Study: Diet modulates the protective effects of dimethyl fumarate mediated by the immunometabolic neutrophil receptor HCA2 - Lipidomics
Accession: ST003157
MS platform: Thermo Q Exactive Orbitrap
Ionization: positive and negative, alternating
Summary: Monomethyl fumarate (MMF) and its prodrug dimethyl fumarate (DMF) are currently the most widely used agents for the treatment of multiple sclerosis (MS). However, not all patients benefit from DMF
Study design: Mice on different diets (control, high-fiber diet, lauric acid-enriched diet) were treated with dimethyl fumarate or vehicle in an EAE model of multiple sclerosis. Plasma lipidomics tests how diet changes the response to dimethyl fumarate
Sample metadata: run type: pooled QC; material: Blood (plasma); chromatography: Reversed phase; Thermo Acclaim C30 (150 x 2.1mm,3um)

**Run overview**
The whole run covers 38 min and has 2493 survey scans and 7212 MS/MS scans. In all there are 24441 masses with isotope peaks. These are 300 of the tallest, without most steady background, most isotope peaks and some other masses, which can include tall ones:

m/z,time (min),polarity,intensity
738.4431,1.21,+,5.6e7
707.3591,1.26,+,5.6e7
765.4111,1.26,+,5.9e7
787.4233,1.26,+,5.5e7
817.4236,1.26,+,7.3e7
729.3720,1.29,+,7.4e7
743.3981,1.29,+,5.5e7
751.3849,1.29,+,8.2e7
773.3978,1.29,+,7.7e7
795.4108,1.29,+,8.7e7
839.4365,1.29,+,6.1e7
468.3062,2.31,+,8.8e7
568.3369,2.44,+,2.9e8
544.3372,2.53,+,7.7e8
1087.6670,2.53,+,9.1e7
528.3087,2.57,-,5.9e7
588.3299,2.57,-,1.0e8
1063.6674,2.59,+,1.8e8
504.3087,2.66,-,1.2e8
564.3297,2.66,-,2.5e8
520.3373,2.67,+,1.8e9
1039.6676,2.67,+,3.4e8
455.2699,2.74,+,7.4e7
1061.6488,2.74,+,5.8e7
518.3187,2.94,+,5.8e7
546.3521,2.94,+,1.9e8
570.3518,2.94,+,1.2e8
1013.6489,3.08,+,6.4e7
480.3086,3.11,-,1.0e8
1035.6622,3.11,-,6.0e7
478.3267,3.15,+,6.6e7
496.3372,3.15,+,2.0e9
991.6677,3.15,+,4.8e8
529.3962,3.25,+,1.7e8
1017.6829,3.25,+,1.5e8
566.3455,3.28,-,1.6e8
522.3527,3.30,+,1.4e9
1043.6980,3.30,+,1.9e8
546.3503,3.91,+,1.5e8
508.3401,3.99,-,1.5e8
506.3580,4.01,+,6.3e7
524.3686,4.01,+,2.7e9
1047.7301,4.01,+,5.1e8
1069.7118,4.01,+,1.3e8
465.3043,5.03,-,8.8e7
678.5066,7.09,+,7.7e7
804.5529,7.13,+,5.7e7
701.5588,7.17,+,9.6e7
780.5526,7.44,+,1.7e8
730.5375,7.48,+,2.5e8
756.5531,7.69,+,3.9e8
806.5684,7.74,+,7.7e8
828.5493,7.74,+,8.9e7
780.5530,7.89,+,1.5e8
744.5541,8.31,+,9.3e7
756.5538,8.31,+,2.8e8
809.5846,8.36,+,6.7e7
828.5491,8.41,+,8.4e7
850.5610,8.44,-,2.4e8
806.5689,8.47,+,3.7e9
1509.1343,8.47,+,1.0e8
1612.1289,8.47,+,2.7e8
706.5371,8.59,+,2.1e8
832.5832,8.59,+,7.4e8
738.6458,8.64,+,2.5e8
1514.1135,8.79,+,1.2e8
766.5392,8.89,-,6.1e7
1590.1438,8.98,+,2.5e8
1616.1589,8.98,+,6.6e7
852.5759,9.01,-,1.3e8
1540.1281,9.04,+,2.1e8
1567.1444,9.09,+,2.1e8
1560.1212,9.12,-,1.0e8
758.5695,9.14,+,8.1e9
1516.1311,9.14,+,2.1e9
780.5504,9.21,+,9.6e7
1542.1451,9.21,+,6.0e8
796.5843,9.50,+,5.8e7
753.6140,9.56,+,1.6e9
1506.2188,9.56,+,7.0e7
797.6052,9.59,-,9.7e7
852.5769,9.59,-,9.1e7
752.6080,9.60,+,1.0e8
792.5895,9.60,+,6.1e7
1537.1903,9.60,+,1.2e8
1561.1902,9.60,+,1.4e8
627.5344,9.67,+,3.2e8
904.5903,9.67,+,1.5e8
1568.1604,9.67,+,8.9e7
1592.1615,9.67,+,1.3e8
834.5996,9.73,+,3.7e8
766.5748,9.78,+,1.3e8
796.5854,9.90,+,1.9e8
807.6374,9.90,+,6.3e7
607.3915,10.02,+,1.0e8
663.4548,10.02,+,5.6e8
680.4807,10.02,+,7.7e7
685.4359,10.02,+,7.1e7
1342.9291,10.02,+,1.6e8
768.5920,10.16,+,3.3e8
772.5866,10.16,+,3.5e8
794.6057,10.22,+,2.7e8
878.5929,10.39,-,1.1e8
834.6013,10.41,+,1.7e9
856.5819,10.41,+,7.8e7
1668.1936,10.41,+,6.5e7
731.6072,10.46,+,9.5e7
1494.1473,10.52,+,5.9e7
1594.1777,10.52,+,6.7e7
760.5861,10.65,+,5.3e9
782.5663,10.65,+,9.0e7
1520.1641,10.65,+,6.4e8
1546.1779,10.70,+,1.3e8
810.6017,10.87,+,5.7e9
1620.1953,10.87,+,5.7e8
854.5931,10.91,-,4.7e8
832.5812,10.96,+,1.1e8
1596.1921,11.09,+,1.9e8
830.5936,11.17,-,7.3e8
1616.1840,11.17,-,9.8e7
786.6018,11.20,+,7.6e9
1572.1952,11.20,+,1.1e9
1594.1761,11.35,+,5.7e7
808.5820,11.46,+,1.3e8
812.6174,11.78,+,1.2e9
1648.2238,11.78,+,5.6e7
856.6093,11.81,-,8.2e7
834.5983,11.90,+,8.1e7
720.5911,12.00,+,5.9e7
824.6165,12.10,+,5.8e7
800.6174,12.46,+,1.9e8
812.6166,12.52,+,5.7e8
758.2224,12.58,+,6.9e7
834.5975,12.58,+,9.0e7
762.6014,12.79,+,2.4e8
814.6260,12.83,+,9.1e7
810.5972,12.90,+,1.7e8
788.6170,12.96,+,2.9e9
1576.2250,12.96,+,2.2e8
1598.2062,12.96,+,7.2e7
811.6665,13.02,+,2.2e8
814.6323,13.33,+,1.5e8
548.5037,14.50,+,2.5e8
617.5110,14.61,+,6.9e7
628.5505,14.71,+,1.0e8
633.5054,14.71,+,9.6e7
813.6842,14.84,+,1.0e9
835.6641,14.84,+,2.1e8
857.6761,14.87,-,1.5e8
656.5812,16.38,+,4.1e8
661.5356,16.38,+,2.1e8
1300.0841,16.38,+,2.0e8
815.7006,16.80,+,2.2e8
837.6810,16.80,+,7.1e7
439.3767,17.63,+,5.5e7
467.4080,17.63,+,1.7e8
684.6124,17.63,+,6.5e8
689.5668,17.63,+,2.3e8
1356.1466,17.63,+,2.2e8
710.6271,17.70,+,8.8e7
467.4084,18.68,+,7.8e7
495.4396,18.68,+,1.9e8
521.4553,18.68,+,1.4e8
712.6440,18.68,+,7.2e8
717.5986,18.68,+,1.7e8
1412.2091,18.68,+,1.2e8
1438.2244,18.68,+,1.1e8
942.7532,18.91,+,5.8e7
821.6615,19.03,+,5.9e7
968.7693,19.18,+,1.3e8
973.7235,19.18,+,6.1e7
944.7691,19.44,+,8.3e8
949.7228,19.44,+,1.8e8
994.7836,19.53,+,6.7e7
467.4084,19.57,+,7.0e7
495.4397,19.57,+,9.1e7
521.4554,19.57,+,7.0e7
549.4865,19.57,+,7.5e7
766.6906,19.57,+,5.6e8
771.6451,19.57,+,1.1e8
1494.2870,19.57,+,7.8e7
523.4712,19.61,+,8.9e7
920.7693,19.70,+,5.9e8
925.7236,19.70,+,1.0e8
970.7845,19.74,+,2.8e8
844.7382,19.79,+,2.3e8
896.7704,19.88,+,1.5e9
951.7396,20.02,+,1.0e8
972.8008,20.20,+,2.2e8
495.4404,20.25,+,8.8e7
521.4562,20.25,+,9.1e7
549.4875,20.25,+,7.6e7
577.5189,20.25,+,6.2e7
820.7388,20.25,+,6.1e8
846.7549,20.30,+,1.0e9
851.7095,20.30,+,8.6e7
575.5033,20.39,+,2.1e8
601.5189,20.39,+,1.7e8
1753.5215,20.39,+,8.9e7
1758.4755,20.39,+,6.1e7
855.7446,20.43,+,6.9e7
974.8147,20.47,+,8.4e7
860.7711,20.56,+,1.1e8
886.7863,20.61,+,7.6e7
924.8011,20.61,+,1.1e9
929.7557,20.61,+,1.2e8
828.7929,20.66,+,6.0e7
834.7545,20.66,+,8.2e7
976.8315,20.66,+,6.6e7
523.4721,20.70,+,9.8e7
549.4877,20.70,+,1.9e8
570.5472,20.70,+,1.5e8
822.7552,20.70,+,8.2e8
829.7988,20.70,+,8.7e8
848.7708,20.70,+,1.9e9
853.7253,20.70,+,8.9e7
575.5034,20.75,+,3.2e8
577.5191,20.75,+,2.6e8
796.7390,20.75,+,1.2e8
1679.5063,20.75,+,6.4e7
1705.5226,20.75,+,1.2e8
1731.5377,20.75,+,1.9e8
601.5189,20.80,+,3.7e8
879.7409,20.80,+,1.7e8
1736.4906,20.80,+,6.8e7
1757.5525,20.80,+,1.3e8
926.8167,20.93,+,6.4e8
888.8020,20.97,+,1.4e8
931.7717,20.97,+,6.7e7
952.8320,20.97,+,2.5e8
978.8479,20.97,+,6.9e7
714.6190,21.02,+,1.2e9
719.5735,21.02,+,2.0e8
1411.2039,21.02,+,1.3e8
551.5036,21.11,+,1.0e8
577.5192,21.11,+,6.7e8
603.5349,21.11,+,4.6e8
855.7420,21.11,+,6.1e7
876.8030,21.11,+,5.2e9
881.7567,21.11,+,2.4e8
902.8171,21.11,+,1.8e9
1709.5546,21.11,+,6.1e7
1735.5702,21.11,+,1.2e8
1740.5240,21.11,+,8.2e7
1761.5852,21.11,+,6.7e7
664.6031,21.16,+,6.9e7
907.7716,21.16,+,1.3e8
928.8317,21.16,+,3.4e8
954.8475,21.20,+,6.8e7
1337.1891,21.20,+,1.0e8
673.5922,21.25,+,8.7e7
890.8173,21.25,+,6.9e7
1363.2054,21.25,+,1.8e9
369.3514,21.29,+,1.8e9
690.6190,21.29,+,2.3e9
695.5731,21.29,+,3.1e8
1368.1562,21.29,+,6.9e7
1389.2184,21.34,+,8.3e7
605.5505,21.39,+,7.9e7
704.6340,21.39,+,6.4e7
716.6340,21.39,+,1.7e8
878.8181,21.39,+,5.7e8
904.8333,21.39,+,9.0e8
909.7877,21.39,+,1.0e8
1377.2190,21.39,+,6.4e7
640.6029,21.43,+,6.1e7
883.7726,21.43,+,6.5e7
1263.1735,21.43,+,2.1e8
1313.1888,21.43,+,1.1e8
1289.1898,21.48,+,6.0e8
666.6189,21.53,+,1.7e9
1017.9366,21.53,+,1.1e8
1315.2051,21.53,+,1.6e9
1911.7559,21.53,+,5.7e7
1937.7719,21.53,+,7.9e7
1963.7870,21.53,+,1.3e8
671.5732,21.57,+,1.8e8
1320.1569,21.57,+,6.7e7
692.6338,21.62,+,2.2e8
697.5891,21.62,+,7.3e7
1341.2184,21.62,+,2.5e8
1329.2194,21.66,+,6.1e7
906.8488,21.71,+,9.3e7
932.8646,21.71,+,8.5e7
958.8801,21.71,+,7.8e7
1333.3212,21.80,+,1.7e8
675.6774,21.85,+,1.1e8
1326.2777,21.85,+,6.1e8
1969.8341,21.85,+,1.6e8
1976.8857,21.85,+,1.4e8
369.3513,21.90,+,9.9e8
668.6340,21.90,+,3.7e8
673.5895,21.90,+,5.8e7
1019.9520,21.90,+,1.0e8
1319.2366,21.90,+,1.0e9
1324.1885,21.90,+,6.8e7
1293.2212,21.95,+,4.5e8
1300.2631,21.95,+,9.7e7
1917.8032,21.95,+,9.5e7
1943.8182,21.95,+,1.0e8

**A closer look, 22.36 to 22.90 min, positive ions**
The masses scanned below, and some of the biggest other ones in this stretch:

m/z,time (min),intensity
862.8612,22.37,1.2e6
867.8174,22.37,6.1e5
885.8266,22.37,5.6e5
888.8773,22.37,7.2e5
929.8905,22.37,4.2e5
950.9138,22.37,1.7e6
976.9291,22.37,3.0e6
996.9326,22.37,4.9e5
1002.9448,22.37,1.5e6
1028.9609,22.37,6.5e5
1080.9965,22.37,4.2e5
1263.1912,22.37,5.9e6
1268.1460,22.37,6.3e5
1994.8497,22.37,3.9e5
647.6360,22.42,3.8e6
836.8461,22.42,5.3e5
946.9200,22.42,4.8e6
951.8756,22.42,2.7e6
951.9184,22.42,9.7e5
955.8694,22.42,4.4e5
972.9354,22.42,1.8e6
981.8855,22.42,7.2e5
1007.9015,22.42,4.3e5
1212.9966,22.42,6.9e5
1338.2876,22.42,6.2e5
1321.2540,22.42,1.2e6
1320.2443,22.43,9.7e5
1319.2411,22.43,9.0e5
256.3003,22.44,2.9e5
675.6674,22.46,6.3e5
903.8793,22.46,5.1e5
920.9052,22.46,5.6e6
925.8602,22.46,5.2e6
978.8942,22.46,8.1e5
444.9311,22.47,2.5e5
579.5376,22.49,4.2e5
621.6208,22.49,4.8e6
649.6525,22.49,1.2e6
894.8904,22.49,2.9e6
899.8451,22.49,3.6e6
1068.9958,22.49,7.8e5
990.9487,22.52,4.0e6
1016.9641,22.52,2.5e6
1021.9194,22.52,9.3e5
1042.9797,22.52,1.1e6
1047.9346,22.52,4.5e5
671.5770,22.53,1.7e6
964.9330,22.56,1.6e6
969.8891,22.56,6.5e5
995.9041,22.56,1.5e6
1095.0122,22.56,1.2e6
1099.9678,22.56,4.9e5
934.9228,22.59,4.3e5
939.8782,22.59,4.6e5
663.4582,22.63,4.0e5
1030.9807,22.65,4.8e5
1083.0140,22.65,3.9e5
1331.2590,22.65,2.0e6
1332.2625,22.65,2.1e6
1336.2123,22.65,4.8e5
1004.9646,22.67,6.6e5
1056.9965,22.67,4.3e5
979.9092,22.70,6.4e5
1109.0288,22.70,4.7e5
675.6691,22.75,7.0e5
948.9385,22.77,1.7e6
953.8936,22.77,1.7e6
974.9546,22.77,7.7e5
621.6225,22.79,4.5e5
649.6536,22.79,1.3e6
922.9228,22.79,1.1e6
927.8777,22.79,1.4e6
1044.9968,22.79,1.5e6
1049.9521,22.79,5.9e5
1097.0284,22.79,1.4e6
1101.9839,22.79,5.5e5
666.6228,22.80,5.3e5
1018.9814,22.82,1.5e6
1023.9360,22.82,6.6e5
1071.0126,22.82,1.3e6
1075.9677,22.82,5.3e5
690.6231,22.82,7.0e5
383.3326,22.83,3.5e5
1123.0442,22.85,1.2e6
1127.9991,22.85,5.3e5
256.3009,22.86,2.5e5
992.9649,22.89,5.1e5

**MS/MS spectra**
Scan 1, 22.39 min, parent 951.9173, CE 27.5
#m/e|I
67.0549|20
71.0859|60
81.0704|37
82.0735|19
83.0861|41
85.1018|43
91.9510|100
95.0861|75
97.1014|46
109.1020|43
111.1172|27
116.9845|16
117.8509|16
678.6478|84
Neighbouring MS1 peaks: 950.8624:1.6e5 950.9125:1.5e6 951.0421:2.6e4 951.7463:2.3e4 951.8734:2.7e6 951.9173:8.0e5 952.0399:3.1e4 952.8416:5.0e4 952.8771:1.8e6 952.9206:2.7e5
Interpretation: Tentative composition C60H120NO6+. What was isolated is the M+1 isotope of that ion. (p = 0.79) The spectrum may be mixed.

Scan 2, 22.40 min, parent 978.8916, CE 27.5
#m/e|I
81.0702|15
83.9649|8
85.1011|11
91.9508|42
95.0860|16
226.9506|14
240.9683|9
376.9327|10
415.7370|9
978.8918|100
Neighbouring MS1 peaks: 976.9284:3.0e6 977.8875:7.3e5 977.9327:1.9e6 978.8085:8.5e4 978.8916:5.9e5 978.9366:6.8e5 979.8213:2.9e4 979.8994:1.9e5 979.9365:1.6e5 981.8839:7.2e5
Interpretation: Low-mass fragments fit 95.0860 C7H11+, 85.1011 C6H13+, 81.0702 C6H9+. No formula scored well. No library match. The spectrum may be mixed.

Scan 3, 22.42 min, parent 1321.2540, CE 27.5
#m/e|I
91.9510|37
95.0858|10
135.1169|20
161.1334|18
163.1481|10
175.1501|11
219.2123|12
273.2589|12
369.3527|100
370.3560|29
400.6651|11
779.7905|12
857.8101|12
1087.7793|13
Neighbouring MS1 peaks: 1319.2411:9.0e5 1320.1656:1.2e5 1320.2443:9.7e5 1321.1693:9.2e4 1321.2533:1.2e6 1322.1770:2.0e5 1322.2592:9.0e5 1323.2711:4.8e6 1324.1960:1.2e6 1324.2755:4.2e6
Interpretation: Low-mass fragments fit 161.1334 C12H17+, 135.1169 C10H15+, 95.0858 C7H11+. No formula scored well. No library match.

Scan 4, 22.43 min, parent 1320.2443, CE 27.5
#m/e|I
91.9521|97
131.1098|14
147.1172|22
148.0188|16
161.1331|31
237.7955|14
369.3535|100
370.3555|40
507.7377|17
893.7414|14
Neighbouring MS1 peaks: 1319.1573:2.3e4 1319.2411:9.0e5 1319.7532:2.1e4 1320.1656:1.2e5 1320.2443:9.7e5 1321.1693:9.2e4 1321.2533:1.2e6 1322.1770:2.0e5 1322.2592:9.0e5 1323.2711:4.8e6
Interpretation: Low-mass fragments fit 161.1331 C12H17+, 147.1172 C11H15+. No formula scored well. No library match.

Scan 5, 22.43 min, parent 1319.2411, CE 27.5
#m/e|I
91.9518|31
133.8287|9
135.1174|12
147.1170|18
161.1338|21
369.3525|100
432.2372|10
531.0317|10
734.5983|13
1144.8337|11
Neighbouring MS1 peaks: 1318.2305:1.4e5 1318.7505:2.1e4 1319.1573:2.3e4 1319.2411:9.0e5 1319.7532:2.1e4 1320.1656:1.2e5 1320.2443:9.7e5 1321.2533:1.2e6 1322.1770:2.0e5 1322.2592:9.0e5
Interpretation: Low-mass fragments fit 161.1338 C12H17+, 147.1170 C11H15+, 135.1174 C10H15+. No formula scored well. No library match.

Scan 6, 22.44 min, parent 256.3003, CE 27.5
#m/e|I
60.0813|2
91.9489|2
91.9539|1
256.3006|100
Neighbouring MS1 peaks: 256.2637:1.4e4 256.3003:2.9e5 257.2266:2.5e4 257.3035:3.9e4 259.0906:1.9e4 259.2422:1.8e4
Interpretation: Likely Trimethyltetradecylammonium, CCCCCCCCCCCCCC[N+](C)(C)C or a close isomer (C17H38N, [M]+).

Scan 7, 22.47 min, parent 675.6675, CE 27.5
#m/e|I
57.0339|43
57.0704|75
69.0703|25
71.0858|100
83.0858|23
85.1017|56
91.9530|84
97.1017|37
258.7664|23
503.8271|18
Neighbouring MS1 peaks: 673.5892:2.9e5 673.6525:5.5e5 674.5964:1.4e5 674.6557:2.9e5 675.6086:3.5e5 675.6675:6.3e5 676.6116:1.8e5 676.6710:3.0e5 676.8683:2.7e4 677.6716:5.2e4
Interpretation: Low-mass fragments fit 97.1017 C7H13+, 85.1017 C6H13+, 83.0858 C6H11+, 71.0858 C5H11+, 69.0703 C5H9+, 57.0704 C4H9+, 57.0339 C3H5O+. No formula scored well. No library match.

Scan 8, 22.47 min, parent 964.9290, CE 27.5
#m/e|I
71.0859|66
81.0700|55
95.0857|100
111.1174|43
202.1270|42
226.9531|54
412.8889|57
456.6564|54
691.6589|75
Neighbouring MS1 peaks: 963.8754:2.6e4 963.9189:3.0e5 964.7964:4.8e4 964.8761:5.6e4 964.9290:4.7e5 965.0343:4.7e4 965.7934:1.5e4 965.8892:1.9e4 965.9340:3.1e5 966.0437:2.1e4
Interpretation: Tentative composition C61H122NO6+.
Annotated peaks:
  71.0859: C5H11+
  81.0700: C6H9+
  95.0857: C7H11+
  111.1174: C8H15+
  691.6589: C45H87O4+

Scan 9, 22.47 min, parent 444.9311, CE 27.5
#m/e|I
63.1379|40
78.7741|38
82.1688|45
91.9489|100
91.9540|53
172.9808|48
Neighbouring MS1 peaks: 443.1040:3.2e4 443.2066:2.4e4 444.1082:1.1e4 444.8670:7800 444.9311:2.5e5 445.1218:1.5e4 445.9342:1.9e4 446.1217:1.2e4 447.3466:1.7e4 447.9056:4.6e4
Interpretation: Likely inorganic or metal-containing ion. This scan alone may not settle the call. (p = 0.78)

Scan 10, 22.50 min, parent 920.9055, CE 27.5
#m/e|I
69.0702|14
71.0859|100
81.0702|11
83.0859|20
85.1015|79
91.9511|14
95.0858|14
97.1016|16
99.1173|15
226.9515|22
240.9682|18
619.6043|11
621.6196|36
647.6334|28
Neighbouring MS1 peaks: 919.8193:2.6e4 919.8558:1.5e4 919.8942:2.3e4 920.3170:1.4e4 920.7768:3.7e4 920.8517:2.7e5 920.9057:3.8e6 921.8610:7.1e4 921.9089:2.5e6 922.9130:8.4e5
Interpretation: Low-mass fragments fit 99.1173 C7H15+, 97.1016 C7H13+, 95.0858 C7H11+, 85.1015 C6H13+, 83.0859 C6H11+, 81.0702 C6H9+, 71.0859 C5H11+, 69.0702 C5H9+. No formula scored well. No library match.

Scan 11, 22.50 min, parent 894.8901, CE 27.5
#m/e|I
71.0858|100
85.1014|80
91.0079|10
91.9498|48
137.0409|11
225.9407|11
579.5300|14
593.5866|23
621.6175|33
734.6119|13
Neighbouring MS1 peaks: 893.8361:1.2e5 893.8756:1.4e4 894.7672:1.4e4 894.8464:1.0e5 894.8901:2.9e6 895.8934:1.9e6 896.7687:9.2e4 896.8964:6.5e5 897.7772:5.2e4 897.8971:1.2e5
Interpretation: Low-mass fragments fit 85.1014 C6H13+, 71.0858 C5H11+. No formula scored well. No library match.

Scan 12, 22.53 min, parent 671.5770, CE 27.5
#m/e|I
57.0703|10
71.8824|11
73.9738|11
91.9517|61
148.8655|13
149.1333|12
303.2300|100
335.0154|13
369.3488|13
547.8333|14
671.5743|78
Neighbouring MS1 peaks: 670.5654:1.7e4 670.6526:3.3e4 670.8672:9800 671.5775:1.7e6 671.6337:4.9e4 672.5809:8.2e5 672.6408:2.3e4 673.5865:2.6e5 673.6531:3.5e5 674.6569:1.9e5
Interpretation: Low-mass fragments fit 149.1333 C11H17+, 57.0703 C4H9+. No formula scored well. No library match.

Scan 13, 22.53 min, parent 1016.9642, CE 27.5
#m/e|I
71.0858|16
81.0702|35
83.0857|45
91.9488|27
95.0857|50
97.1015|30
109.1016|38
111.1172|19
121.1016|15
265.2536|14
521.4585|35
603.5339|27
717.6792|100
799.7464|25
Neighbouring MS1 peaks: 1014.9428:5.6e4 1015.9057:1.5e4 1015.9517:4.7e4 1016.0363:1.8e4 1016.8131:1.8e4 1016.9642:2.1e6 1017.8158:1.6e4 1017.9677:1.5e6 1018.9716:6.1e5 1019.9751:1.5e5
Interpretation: The ion is C65H126NO6+. (p = 0.93). Likely class: Glycerolipids. This scan alone may not settle the call.
Annotated peaks:
  71.0858: C5H11+
  81.0702: C6H9+
  83.0857: C6H11+
  95.0857: C7H11+
  97.1015: C7H13+
  109.1016: C8H13+
  111.1172: C8H15+
  121.1016: C9H13+
  265.2536: C18H33O+
  603.5339: C39H71O4+
  717.6792: C47H89O4+
  799.7464: C52H97NO4+•

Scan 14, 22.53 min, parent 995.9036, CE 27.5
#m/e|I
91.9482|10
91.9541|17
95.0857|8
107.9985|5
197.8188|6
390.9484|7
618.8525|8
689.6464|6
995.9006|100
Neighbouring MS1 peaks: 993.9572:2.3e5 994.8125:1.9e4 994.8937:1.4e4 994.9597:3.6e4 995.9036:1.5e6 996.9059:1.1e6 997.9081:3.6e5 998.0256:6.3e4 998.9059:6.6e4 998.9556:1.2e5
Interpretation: Tentative composition C63H120NaO6+. Another ion of the same compound would help confirm this.

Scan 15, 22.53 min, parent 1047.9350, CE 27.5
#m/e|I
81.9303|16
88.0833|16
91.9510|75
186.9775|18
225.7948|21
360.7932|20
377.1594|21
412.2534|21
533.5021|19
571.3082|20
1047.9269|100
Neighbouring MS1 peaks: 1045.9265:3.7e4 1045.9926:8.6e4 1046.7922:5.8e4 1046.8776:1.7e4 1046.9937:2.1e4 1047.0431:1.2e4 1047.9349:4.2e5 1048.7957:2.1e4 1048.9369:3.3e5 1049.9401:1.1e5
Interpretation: Tentative composition C67H124NaO6+. Another ion of the same compound would help confirm this. Some main peaks are unassigned, so the spectrum may be mixed.

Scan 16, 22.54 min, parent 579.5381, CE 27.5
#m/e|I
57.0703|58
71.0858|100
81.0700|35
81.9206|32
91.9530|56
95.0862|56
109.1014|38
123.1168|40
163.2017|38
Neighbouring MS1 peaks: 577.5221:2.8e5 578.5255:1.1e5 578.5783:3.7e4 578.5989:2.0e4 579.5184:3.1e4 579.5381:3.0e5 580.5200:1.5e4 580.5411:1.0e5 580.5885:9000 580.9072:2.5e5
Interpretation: C37H71O4+; most likely C37H72O5 as [M+H-H2O]+. No structure assigned. (p = 0.76). Likely class: Glycerolipids. This scan alone may not settle the call.
Annotated peaks:
  57.0703: C4H9+
  71.0858: C5H11+
  81.0700: C6H9+
  95.0862: C7H11+
  109.1014: C8H13+
  123.1168: C9H15+

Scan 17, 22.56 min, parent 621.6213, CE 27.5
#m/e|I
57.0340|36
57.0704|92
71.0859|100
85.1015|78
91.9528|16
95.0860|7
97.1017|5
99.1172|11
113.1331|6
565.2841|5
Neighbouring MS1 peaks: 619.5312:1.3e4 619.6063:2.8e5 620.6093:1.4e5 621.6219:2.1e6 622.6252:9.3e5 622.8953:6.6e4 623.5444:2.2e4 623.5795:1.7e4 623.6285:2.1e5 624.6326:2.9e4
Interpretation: Low-mass fragments fit 113.1331 C8H17+, 99.1172 C7H15+, 97.1017 C7H13+, 95.0860 C7H11+, 85.1015 C6H13+, 71.0859 C5H11+, 57.0704 C4H9+, 57.0340 C3H5O+. Tentative formulas, best first: C41H81O3+, score 0.38. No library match.

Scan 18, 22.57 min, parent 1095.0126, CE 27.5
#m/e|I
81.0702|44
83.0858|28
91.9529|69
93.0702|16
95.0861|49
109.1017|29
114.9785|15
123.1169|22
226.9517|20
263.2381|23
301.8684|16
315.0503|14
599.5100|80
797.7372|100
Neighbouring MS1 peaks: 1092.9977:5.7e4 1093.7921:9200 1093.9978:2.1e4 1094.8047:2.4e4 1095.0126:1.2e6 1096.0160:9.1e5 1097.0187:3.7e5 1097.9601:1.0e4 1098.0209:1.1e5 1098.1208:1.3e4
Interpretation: Tentative composition C71H132NO6+.
Annotated peaks:
  81.0702: C6H9+
  83.0858: C6H11+
  93.0702: C7H9+
  95.0861: C7H11+
  109.1017: C8H13+
  123.1169: C9H15+
  263.2381: C18H31O+
  797.7372: C53H97O4+

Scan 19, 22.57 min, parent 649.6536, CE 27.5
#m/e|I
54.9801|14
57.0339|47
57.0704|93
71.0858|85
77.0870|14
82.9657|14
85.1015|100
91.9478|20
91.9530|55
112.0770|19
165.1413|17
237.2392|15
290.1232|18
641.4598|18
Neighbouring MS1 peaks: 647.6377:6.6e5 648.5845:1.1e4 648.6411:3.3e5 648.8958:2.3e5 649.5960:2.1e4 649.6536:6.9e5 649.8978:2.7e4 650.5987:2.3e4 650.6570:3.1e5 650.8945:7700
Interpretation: Low-mass fragments fit 112.0770 C6H10NO+, 85.1015 C6H13+, 71.0858 C5H11+, 57.0704 C4H9+, 57.0339 C3H5O+. No formula scored well. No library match.

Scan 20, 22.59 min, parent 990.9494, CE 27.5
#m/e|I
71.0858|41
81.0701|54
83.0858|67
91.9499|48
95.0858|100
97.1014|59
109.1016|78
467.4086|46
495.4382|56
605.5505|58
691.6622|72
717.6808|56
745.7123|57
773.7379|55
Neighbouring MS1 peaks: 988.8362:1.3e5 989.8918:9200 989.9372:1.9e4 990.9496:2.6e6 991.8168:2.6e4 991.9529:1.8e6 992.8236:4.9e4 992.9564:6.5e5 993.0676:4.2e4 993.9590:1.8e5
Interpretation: Tentative composition C63H124NO6+.
Annotated peaks:
  71.0858: C5H11+
  81.0701: C6H9+
  83.0858: C6H11+
  95.0858: C7H11+
  97.1014: C7H13+
  109.1016: C8H13+
  467.4086: C29H55O4+
  605.5505: C39H73O4+
  691.6622: C45H87O4+
  717.6808: C47H89O4+
  745.7123: C49H93O4+
  773.7379: C51H97O4+

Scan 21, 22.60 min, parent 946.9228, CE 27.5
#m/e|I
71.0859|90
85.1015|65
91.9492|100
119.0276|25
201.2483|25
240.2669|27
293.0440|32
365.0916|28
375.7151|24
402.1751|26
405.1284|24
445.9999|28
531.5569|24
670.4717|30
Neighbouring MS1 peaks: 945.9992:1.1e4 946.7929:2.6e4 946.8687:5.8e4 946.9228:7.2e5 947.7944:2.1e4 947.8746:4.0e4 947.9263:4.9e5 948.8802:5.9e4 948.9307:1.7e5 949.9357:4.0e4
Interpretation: Low-mass fragments fit 85.1015 C6H13+, 71.0859 C5H11+. No formula scored well. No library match.

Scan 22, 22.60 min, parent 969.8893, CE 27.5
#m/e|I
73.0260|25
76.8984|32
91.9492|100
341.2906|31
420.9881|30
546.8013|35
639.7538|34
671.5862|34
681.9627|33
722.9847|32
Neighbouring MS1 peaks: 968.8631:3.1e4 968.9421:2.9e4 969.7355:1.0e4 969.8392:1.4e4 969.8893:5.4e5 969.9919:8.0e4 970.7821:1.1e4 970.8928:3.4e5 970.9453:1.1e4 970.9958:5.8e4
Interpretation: Tentative composition C61H118NaO6+. Another ion of the same compound would help confirm this. Some main peaks are unassigned, so the spectrum may be mixed.

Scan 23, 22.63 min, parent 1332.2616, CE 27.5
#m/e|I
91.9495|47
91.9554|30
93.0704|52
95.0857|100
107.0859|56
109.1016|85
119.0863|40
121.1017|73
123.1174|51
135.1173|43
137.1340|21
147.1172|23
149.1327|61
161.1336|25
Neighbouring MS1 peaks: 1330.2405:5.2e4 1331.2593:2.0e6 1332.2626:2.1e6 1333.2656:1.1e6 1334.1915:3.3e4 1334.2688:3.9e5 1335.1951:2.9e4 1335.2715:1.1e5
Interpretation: Low-mass fragments fit 161.1336 C12H17+, 149.1327 C11H17+, 147.1172 C11H15+, 137.1340 C10H17+, 135.1173 C10H15+, 123.1174 C9H15+, 121.1017 C9H13+, 119.0863 C9H11+, 109.1016 C8H13+, 107.0859 C8H11+, 95.0857 C7H11+, 93.0704 C7H9+. No formula scored well. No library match.

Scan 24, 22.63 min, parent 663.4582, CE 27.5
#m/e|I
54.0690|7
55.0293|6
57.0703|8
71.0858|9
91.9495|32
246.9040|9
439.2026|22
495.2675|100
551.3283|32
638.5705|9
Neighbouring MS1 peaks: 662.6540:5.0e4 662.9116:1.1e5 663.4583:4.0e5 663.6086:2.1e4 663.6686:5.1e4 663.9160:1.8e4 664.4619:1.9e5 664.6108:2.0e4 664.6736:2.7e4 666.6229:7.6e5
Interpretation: Likely Tris(2,4-di-tert-butylphenyl)phosphate, CC(C)(C)c1ccc(OP(=O)(Oc2ccc(C(C)(C)C)cc2C(C)(C)C)Oc2ccc(C(C)(C)C)cc2C(C)(C)C)c(C(C)(C)C)c1 or a close isomer (C42H63O4P, [M+H]+). (p = 0.85).
Chance of each structure for C42H63O4P [M+H]+:
  Tris(2,4-di-tert-butylphenyl)phosphate, CC(C)(C)c1ccc(OP(=O)(Oc2ccc(C(C)(C)C)cc2C(C)(C)C)Oc2ccc(C(C)(C)C)cc2C(C)(C)C)c(C(C)(C)C)c1 (37%)
  tris(3,5-ditert-butylphenyl) phosphate, CC(C)(C)c1cc(OP(=O)(Oc2cc(C(C)(C)C)cc(C(C)(C)C)c2)Oc2cc(C(C)(C)C)cc(C(C)(C)C)c2)cc(C(C)(C)C)c1 (4%)
  none of these (59%)
Annotated peaks:
  57.0703: C4H9+
  71.0858: C5H11+
  439.2026: C26H32O4P+
  495.2675: C30H40O4P+
  551.3283: C34H48O4P+

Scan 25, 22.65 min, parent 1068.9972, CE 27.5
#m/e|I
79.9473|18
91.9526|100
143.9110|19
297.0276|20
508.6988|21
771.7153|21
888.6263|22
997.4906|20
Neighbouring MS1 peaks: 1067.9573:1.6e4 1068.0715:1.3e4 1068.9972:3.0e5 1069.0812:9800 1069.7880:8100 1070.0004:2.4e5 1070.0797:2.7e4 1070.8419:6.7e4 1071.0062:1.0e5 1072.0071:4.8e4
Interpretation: Tentative composition C69H130NO6+. This scan alone may not settle the call. Some main peaks are unassigned, so the spectrum may be mixed.

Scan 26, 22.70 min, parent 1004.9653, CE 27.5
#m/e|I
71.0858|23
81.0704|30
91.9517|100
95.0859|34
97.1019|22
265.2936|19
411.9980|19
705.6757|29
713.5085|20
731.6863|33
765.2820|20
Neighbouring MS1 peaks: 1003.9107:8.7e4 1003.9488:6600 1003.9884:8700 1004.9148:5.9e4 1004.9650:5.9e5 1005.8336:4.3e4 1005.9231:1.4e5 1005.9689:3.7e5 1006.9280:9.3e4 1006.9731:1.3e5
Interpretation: Low-mass fragments fit 97.1019 C7H13+, 95.0859 C7H11+, 81.0704 C6H9+, 71.0858 C5H11+. No formula scored well. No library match.

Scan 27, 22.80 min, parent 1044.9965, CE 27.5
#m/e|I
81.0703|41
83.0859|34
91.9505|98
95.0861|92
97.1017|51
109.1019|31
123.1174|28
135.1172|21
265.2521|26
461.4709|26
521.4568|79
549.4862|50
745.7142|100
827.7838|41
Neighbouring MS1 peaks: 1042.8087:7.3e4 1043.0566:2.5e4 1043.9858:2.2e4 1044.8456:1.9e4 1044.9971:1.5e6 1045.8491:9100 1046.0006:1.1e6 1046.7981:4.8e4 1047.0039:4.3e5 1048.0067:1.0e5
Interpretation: Low-mass fragments fit 135.1172 C10H15+, 123.1174 C9H15+, 109.1019 C8H13+, 97.1017 C7H13+, 95.0861 C7H11+, 83.0859 C6H11+, 81.0703 C6H9+. No formula scored well. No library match.

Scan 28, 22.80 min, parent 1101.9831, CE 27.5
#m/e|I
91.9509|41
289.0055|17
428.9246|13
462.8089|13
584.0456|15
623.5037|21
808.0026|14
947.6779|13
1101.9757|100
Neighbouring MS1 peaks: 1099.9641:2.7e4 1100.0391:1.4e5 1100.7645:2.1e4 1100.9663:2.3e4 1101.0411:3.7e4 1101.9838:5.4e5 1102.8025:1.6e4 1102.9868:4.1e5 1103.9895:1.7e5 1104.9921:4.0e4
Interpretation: Tentative composition C71H130NaO6+. Another ion of the same compound would help confirm this. Some main peaks are unassigned, so the spectrum may be mixed.

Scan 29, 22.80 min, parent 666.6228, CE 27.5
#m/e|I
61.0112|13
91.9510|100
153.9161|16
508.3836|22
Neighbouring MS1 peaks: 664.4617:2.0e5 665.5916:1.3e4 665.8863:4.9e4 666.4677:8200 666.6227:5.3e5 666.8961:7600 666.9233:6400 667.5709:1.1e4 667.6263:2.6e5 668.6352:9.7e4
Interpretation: Likely inorganic or metal-containing ion. (p = 0.65)

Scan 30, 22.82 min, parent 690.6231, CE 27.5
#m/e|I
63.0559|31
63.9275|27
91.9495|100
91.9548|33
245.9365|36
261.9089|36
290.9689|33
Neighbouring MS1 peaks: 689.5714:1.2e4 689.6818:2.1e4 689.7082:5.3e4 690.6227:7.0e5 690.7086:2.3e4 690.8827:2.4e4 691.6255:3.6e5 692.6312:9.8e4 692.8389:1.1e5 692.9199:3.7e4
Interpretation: Likely inorganic or metal-containing ion. (p = 0.65)

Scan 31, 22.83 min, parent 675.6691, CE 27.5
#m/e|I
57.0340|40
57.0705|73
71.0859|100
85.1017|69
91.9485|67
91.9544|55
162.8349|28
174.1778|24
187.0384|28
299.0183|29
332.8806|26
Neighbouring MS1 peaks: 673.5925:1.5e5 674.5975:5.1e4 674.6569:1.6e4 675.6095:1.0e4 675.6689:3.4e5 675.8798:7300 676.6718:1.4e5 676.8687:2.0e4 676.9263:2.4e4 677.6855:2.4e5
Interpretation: Low-mass fragments fit 85.1017 C6H13+, 71.0859 C5H11+, 57.0705 C4H9+, 57.0340 C3H5O+. Tentative formulas, best first: C45H87O3+, score 0.43. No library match.

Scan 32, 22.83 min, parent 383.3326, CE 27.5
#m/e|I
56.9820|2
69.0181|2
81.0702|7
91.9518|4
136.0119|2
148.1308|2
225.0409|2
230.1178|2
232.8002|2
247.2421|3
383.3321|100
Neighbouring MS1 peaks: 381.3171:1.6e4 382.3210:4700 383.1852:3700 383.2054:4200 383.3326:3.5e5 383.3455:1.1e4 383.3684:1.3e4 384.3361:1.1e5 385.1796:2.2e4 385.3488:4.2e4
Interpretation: The ion is C27H43O+. This scan alone may not settle the call.

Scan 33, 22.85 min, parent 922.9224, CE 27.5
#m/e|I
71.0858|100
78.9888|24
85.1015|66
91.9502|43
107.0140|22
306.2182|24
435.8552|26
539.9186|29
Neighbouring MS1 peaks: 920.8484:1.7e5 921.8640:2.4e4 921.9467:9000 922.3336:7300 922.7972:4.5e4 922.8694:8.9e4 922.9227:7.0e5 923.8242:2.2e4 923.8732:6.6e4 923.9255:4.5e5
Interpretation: Low-mass fragments fit 85.1015 C6H13+, 71.0858 C5H11+. No formula scored well. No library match.

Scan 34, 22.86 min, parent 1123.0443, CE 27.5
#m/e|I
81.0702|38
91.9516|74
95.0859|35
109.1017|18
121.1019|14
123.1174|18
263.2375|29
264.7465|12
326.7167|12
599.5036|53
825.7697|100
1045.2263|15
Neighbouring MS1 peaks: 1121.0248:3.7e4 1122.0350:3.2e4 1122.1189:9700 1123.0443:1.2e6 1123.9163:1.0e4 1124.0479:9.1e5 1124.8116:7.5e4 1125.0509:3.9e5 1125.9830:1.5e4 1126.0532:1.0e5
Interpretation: Tentative composition C73H136NO6+.
Annotated peaks:
  81.0702: C6H9+
  95.0859: C7H11+
  109.1017: C8H13+
  121.1019: C9H13+
  123.1174: C9H15+
  263.2375: C18H31O+
  825.7697: C55H101O4+

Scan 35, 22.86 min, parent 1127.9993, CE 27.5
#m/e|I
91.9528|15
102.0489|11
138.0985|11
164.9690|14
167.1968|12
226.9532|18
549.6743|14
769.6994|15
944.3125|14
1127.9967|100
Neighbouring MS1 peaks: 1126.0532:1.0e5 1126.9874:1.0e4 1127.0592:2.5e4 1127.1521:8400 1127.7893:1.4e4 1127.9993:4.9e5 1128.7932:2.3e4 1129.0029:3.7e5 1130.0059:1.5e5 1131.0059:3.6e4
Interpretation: Tentative composition C73H132NaO6+. Another ion of the same compound would help confirm this.

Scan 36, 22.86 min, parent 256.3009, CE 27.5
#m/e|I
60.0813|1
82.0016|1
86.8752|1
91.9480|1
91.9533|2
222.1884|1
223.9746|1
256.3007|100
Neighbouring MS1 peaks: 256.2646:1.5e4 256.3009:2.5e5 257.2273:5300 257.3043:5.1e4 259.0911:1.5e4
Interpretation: The ion is C17H38N+.

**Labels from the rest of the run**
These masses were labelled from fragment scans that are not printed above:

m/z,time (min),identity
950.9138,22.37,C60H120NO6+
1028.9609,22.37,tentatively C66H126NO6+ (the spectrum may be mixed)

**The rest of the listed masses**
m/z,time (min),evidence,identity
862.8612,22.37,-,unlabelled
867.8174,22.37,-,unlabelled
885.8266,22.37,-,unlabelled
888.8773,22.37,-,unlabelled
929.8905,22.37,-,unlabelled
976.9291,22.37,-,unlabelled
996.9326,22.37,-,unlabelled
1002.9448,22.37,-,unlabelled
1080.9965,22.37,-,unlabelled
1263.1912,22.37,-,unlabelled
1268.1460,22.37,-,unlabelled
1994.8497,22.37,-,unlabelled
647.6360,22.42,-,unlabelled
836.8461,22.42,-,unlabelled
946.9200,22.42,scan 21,unlabelled
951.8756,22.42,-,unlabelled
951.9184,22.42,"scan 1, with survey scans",probably an isotope peak of 950.9138
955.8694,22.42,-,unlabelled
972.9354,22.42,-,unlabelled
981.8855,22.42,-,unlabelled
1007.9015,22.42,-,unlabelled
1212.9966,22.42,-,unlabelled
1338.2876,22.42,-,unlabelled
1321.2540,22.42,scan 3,unlabelled
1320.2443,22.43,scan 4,unlabelled
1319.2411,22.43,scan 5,unlabelled
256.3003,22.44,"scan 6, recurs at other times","likely Trimethyltetradecylammonium or an isomer, C17H38N [M]+, usually a lab contaminant (perhaps background, or a peak's tail)"
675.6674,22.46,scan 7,unlabelled
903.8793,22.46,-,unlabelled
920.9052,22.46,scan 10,unlabelled
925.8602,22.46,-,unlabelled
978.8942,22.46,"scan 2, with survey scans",probably an isotope peak of 977.8905
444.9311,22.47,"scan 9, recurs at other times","probably an inorganic or metal-containing ion (perhaps background, or a peak's tail)"
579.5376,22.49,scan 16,probably C37H72O5 [M+H-H2O]+
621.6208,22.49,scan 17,unlabelled
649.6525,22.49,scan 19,unlabelled
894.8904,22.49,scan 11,unlabelled
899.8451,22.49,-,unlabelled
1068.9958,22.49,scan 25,tentatively C69H130NO6+ (the spectrum may be mixed)
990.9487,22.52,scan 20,tentatively C63H124NO6+
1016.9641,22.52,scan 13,probably C65H126NO6+
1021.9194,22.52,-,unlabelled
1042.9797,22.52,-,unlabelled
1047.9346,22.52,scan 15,tentatively C67H124NaO6+ (the spectrum may be mixed)
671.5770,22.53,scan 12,unlabelled
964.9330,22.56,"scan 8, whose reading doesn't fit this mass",unlabelled
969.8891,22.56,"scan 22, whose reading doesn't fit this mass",unlabelled
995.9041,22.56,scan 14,tentatively C63H120NaO6+
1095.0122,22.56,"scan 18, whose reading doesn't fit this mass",unlabelled
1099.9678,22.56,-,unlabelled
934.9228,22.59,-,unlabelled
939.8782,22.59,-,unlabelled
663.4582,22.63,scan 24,"likely Tris(2,4-di-tert-butylphenyl)phosphate or an isomer, C42H63O4P [M+H]+, usually a lab contaminant"
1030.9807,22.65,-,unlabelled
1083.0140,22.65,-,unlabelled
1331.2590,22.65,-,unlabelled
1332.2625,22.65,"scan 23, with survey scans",probably an isotope peak of 1331.2590
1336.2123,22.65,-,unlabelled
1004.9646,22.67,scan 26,unlabelled
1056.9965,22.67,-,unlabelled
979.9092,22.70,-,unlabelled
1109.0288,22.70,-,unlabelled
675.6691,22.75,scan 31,unlabelled
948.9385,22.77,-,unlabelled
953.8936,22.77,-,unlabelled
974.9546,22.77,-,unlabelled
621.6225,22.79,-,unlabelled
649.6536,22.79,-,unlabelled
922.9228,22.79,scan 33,unlabelled
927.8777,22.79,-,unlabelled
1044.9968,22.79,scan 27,unlabelled
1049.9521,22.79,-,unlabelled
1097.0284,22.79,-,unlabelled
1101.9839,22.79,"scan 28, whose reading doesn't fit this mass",unlabelled
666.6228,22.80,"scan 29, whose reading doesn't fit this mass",unlabelled
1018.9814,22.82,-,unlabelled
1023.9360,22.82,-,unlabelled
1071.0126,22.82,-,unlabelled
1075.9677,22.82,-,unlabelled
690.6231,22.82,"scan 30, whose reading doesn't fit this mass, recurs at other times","unlabelled (perhaps background, or a peak's tail)"
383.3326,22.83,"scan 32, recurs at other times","probably C27H43O+ (perhaps background, or a peak's tail)"
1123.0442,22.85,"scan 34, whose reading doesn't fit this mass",unlabelled
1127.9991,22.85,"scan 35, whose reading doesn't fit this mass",unlabelled
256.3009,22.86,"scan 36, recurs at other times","probably C17H38N+ (perhaps background, or a peak's tail)"
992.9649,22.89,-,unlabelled